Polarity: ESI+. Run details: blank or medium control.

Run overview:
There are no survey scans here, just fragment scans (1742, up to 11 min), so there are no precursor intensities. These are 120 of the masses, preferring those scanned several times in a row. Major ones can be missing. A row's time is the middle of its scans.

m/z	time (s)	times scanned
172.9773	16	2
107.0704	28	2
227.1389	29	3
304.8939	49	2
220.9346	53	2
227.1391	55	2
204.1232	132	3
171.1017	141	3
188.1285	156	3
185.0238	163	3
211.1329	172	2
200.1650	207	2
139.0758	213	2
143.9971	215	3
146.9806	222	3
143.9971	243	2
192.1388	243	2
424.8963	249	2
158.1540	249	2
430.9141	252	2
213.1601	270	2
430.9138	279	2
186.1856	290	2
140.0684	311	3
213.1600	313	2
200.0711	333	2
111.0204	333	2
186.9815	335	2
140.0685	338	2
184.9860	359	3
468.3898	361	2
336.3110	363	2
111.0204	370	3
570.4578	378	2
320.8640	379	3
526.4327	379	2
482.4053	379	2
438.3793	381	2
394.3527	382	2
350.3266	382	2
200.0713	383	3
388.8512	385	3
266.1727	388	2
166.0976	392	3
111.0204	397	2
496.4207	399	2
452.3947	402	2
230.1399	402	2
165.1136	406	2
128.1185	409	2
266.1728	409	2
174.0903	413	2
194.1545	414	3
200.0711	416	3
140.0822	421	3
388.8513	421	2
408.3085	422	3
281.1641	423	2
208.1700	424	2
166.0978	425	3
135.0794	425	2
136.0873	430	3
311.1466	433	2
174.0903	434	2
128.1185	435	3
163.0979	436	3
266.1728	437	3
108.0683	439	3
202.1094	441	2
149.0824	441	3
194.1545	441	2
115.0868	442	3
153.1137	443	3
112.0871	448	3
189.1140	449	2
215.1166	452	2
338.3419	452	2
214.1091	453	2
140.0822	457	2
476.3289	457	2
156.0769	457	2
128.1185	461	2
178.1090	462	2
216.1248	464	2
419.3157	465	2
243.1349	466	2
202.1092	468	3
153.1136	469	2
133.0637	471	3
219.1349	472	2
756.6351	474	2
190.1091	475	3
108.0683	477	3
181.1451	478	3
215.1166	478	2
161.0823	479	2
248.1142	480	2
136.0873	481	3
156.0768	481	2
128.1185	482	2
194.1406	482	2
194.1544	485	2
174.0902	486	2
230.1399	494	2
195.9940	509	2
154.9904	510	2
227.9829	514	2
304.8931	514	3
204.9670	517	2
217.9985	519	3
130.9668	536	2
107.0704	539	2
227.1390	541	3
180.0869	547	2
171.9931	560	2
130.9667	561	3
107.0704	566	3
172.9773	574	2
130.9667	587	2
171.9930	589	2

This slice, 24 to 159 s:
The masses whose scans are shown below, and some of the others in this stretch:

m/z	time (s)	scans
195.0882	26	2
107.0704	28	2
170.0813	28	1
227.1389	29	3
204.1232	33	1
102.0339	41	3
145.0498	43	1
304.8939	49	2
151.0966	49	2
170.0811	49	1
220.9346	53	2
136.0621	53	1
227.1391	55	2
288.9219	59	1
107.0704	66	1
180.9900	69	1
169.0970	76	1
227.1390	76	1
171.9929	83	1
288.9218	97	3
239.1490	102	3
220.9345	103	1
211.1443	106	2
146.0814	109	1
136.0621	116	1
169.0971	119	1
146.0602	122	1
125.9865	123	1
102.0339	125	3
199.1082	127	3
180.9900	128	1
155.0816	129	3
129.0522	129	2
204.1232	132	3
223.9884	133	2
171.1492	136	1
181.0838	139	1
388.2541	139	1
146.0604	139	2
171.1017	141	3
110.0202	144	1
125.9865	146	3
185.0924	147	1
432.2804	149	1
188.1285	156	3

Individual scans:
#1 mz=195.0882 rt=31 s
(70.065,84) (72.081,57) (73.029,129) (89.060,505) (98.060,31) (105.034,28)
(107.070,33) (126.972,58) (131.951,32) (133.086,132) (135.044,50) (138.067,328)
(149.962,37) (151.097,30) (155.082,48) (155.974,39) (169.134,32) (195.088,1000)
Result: By mass alone: 151.097 C6H15O4+, 138.067 C6H8N3O+, 133.086 C6H13O3+, 107.070 C4H11O3+, 98.060 C5H8NO+, 89.060 C4H9O2+, 73.029 C3H5O2+, 72.081 C4H10N+, 70.065 C4H8N+. Commonly read as 133.086 (polyethylene glycol unit), 89.060 (polyethylene glycol unit), 70.065 (proline immonium), though other structures fit. Tentative formulas, best first: C8H11N4O2+ 0.23.

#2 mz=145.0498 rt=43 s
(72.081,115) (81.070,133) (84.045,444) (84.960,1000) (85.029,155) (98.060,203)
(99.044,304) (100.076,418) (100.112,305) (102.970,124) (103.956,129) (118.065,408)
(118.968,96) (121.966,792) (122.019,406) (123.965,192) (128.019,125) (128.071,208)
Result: Ion formula C6H9O4+; adduct and structure open. Much of the strong signal is not assigned to this ion.

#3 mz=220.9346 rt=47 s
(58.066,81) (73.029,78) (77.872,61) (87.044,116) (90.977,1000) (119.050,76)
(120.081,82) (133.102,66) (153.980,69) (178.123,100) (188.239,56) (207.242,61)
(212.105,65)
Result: Unknown.

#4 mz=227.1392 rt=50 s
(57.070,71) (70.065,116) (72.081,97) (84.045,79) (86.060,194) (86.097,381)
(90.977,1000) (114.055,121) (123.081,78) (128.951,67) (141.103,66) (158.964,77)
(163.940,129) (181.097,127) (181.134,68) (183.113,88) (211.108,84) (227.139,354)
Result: C11H19N2O3+; most likely C11H18N2O3 as [M+H]+. No structure assigned.

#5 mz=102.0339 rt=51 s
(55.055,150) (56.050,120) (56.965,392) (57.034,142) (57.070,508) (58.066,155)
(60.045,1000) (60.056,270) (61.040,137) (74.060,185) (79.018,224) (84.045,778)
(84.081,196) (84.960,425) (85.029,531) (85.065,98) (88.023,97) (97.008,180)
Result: Unassigned.

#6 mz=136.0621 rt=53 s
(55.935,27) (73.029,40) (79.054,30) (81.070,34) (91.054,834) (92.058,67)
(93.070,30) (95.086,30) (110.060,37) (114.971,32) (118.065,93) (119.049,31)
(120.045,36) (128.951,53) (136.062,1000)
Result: Ion formula probably C5H6N5+.

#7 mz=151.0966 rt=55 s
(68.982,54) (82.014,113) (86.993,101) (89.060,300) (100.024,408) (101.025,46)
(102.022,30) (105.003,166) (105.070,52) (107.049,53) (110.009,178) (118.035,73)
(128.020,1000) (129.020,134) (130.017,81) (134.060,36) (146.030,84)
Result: Ion formula C6H15O4+; adduct and structure open. Much of the strong signal is not assigned to this ion.

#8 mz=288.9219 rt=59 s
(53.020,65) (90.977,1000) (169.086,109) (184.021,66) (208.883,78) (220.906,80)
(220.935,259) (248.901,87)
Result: Reads as inorganic or metal-containing ion. Estimated probability 0.80.

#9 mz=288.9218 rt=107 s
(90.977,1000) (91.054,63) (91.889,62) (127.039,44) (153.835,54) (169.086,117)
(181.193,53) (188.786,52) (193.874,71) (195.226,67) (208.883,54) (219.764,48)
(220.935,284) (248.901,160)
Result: Reads as inorganic or metal-containing ion. Estimated probability 0.80.

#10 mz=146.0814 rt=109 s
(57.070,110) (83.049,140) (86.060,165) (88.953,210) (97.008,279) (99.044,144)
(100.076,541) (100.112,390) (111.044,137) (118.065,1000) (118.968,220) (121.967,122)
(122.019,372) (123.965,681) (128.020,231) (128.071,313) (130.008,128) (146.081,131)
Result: Ion formula probably C6H12NO3+. Much of the strong signal is not assigned to this ion.

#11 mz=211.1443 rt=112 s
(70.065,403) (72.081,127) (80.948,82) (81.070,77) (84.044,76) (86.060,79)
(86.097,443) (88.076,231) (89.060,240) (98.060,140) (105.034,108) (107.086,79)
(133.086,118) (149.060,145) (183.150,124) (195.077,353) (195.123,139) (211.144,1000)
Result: Likely Cyclo(proline-leucine), CC(C)CC1NC(=O)C2CCCN2C1=O or a close isomer (C11H18N2O2, [M+H]+). Estimated probability 0.80.
Chance of each structure for C11H18N2O2 [M+H]+: Cyclo(proline-leucine), CC(C)CC1NC(=O)C2CCCN2C1=O 45%; CC(C)CC1C(=O)NC2CCCN2C1=O 6%; other 49%
Assigned peaks: m/z 70.065 C4H8N+ loss of C7H11NO2; m/z 72.081 C4H10N+ loss of C7H9NO2; m/z 81.070 C6H9+ loss of C5H10N2O2; m/z 84.044 C4H6NO+ loss of C7H13NO; m/z 86.060 C4H8NO+ loss of C7H11NO; m/z 86.097 C5H12N+ loss of C6H7NO2; m/z 88.076 C4H10NO+ loss of C7H9NO; m/z 98.060 C5H8NO+ loss of C6H11NO; m/z 105.034 C7H5O+; m/z 107.086 C8H11+ loss of C3H8N2O2; m/z 183.150 C10H19N2O+ loss of CO; m/z 211.144 C11H19N2O2+ (precursor)

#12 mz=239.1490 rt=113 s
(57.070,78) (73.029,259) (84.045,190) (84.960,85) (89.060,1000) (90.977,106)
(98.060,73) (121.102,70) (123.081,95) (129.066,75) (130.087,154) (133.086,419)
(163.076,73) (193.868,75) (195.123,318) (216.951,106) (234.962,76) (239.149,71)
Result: [M+H]+ of C10H22O6; a weak lead is pentaethylene glycol, OCCOCCOCCOCCOCCO or something close to it. Estimated probability 0.57.
Chance of each structure for C10H22O6 [M+H]+: pentaethylene glycol, OCCOCCOCCOCCOCCO 43%; other 57%
Assigned peaks: m/z 57.070 C4H9+ loss of C6H14O6; m/z 73.029 C3H5O2+; m/z 89.060 C4H9O2+ loss of C6H14O4; m/z 121.102 C9H13+; m/z 123.081 C8H11O+; m/z 133.086 C6H13O3+ loss of C4H10O3; m/z 195.123 C8H19O5+ loss of C2H4O; m/z 239.149 C10H23O6+ (precursor)

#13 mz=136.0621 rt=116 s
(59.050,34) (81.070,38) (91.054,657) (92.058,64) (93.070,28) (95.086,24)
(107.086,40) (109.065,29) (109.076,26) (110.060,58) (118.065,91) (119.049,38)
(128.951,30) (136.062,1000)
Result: Ion formula probably C5H6N5+.

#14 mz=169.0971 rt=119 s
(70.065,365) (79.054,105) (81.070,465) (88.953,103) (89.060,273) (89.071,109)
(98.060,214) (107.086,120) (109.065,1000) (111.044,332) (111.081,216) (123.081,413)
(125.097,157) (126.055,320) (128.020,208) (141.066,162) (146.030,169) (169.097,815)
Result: C8H13N2O2+; most likely C8H12N2O2 as [M+H]+. No structure assigned. Estimated probability 0.77.
Chance of each structure for C8H12N2O2 [M+H]+: Cyclo(-Ala-Pro), CC1N=C(O)C2CCCN2C1=O 13%; other 87%
Assigned peaks: m/z 70.065 C4H8N+ loss of C4H5NO2; m/z 79.054 C6H7+ loss of C2H6N2O2; m/z 81.070 C6H9+ loss of C2H4N2O2; m/z 89.071 C3H9N2O+ loss of C5H4O; m/z 98.060 C5H8NO+ loss of C3H5NO; m/z 109.065 C7H9O+ loss of CH4N2O; m/z 111.044 C6H7O2+ loss of C2H6N2; m/z 111.081 C7H11O+ loss of CH2N2O; m/z 126.055 C6H8NO2+ loss of C2H5N; m/z 141.066 C6H9N2O2+ loss of C2H4; m/z 169.097 C8H13N2O2+ (precursor)

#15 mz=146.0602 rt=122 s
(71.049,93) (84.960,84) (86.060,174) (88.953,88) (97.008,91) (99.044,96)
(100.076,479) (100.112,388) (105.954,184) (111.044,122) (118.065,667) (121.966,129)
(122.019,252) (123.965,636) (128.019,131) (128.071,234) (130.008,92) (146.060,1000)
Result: Ion formula probably C9H8NO+. Much of the strong signal is not assigned to this ion.

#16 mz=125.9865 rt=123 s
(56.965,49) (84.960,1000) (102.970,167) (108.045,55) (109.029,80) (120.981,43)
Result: Likely calcium adduct ion: CaC3H4NO2+. Estimated probability 0.65.

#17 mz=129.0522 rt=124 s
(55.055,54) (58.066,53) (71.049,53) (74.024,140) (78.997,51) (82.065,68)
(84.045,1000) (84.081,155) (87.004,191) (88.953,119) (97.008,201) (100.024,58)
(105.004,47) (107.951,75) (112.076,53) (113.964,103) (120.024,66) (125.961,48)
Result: Mass differences fit C3H6 to 87.004. By mass alone: 84.045 C4H6NO+, 74.024 C2H4NO2+. Commonly read as 84.045 (glutamate or glutamine fragment), though other structures fit.

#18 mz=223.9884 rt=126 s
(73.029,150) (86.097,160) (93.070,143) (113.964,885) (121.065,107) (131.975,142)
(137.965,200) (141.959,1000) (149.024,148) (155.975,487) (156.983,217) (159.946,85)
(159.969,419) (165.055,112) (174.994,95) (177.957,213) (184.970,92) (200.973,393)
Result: Reads as inorganic or metal-containing ion. Estimated probability 0.80.

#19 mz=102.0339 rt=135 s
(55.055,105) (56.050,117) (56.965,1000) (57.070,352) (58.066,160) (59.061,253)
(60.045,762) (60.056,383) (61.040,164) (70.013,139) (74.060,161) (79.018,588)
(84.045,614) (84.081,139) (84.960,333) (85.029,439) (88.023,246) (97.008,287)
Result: No confident match or formula.

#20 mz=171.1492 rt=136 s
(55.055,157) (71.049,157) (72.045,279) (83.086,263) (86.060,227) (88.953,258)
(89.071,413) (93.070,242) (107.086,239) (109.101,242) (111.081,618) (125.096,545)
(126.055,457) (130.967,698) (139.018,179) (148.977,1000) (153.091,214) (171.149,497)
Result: C9H19N2O+; most likely C9H18N2O as [M+H]+. No structure assigned. This scan alone may not settle the call. Estimated probability 0.79.
Assigned peaks: m/z 55.055 C4H7+ loss of C5H12N2O; m/z 71.049 C4H7O+ loss of C5H12N2; m/z 72.045 C3H6NO+ loss of C6H13N; m/z 83.086 C6H11+ loss of C3H8N2O; m/z 86.060 C4H8NO+ loss of C5H11N; m/z 89.071 C3H9N2O+ loss of C6H10; m/z 93.070 C7H9+; m/z 107.086 C8H11+; m/z 109.101 C8H13+ loss of CH6N2O; m/z 111.081 C7H11O+ loss of C2H8N2; m/z 125.096 C8H13O+ loss of CH6N2; m/z 171.149 C9H19N2O+ (precursor)

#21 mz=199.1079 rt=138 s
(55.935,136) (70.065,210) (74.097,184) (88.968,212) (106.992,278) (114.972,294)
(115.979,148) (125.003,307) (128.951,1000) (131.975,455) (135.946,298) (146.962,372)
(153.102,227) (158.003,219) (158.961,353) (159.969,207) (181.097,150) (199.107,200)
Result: Ion formula probably C9H15N2O3+. Another ion of the same compound would help confirm this. Much of the strong signal is not assigned to this ion.

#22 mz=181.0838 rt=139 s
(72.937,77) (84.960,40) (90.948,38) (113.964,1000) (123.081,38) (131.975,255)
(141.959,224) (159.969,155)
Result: Reads as inorganic or metal-containing ion. Estimated probability 0.80.

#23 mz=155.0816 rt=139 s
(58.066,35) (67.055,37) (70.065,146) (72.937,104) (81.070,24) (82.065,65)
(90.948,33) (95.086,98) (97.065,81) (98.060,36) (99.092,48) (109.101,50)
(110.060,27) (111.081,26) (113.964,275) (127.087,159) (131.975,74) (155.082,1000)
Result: Ion formula C7H11N2O2+; adduct and structure open.

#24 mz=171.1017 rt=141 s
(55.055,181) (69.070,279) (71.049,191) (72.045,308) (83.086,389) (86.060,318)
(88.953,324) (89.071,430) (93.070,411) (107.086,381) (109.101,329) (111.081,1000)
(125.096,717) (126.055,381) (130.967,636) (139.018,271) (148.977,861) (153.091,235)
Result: C9H15O3+; most likely C9H14O3 as [M+H]+. No structure assigned.

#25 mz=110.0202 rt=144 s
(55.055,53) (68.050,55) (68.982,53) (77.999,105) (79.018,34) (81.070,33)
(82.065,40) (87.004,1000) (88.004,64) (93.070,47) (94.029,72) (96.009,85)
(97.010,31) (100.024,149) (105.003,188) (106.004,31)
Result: Reads as inorganic or metal-containing ion. Estimated probability 0.91.

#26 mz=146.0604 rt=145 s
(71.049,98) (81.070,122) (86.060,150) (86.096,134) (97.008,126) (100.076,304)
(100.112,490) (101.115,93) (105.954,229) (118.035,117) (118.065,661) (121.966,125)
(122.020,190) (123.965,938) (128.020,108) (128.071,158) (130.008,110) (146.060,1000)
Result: Ion formula probably C9H8NO+. Much of the strong signal is not assigned to this ion.

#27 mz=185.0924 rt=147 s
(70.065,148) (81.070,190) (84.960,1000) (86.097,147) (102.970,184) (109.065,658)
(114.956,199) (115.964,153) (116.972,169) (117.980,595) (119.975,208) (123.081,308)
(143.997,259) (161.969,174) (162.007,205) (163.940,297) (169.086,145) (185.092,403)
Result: Ion formula probably C8H13N2O3+. The call may need more than this one scan. Much of the strong signal is not assigned to this ion.

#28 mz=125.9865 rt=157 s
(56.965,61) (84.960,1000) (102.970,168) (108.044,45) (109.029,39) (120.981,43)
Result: Likely calcium adduct ion: CaC3H4NO2+. Estimated probability 0.65.

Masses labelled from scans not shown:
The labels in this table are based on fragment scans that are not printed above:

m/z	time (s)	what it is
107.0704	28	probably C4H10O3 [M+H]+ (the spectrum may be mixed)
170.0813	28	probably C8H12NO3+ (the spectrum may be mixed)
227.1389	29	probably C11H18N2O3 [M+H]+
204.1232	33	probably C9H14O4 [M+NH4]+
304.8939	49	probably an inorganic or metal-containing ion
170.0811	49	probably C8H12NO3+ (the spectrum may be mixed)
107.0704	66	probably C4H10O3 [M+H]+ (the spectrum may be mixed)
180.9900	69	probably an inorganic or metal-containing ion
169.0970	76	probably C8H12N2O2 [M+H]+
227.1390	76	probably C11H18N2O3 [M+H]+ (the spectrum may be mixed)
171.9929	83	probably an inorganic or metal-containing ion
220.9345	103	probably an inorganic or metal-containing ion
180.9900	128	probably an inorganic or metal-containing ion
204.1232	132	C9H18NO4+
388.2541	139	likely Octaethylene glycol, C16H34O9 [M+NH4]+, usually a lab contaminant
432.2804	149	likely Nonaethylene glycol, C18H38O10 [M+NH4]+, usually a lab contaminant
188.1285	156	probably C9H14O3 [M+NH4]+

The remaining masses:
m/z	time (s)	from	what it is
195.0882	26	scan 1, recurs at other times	no label (perhaps background, or a peak's tail)
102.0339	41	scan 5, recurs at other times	no label (perhaps background, or a peak's tail)
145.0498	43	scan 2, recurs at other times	probably C6H9O4+ (the spectrum may be mixed) (perhaps background, or a peak's tail)
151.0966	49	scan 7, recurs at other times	probably C6H15O4+ (the spectrum may be mixed) (perhaps background, or a peak's tail)
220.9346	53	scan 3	no label
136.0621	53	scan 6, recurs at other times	tentatively C5H6N5+ (perhaps background, or a peak's tail)
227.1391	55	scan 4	probably C11H18N2O3 [M+H]+
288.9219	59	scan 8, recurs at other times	probably an inorganic or metal-containing ion (perhaps background, or a peak's tail)
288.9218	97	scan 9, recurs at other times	probably an inorganic or metal-containing ion (perhaps background, or a peak's tail)
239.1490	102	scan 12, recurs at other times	tentatively pentaethylene glycol or an isomer, C10H22O6 [M+H]+, usually a lab contaminant (perhaps background, or a peak's tail)
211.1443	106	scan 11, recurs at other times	likely Cyclo(proline-leucine) or an isomer, C11H18N2O2 [M+H]+ (perhaps background, or a peak's tail)
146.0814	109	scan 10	tentatively C6H12NO3+ (the spectrum may be mixed)
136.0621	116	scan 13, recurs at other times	tentatively C5H6N5+ (perhaps background, or a peak's tail)
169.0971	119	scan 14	probably C8H12N2O2 [M+H]+
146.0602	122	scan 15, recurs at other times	tentatively C9H8NO+ (the spectrum may be mixed) (perhaps background, or a peak's tail)
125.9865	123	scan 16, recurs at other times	probably a calcium adduct ion (perhaps background, or a peak's tail)
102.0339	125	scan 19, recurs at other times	no label (perhaps background, or a peak's tail)
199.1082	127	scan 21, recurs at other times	tentatively C9H15N2O3+ (the spectrum may be mixed) (perhaps background, or a peak's tail)
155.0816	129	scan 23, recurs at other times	probably C7H11N2O2+ (perhaps background, or a peak's tail)
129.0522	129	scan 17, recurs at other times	no label (perhaps background, or a peak's tail)
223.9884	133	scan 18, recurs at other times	probably an inorganic or metal-containing ion (perhaps background, or a peak's tail)
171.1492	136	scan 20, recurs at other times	probably C9H18N2O [M+H]+ (perhaps background, or a peak's tail)
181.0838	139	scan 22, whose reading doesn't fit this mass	no label
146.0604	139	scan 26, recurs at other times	tentatively C9H8NO+ (the spectrum may be mixed) (perhaps background, or a peak's tail)
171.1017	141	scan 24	probably C9H14O3 [M+H]+
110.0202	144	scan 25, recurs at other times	probably an inorganic or metal-containing ion (perhaps background, or a peak's tail)
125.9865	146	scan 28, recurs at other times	probably a calcium adduct ion (perhaps background, or a peak's tail)
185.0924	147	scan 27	tentatively C8H13N2O3+ (the spectrum may be mixed)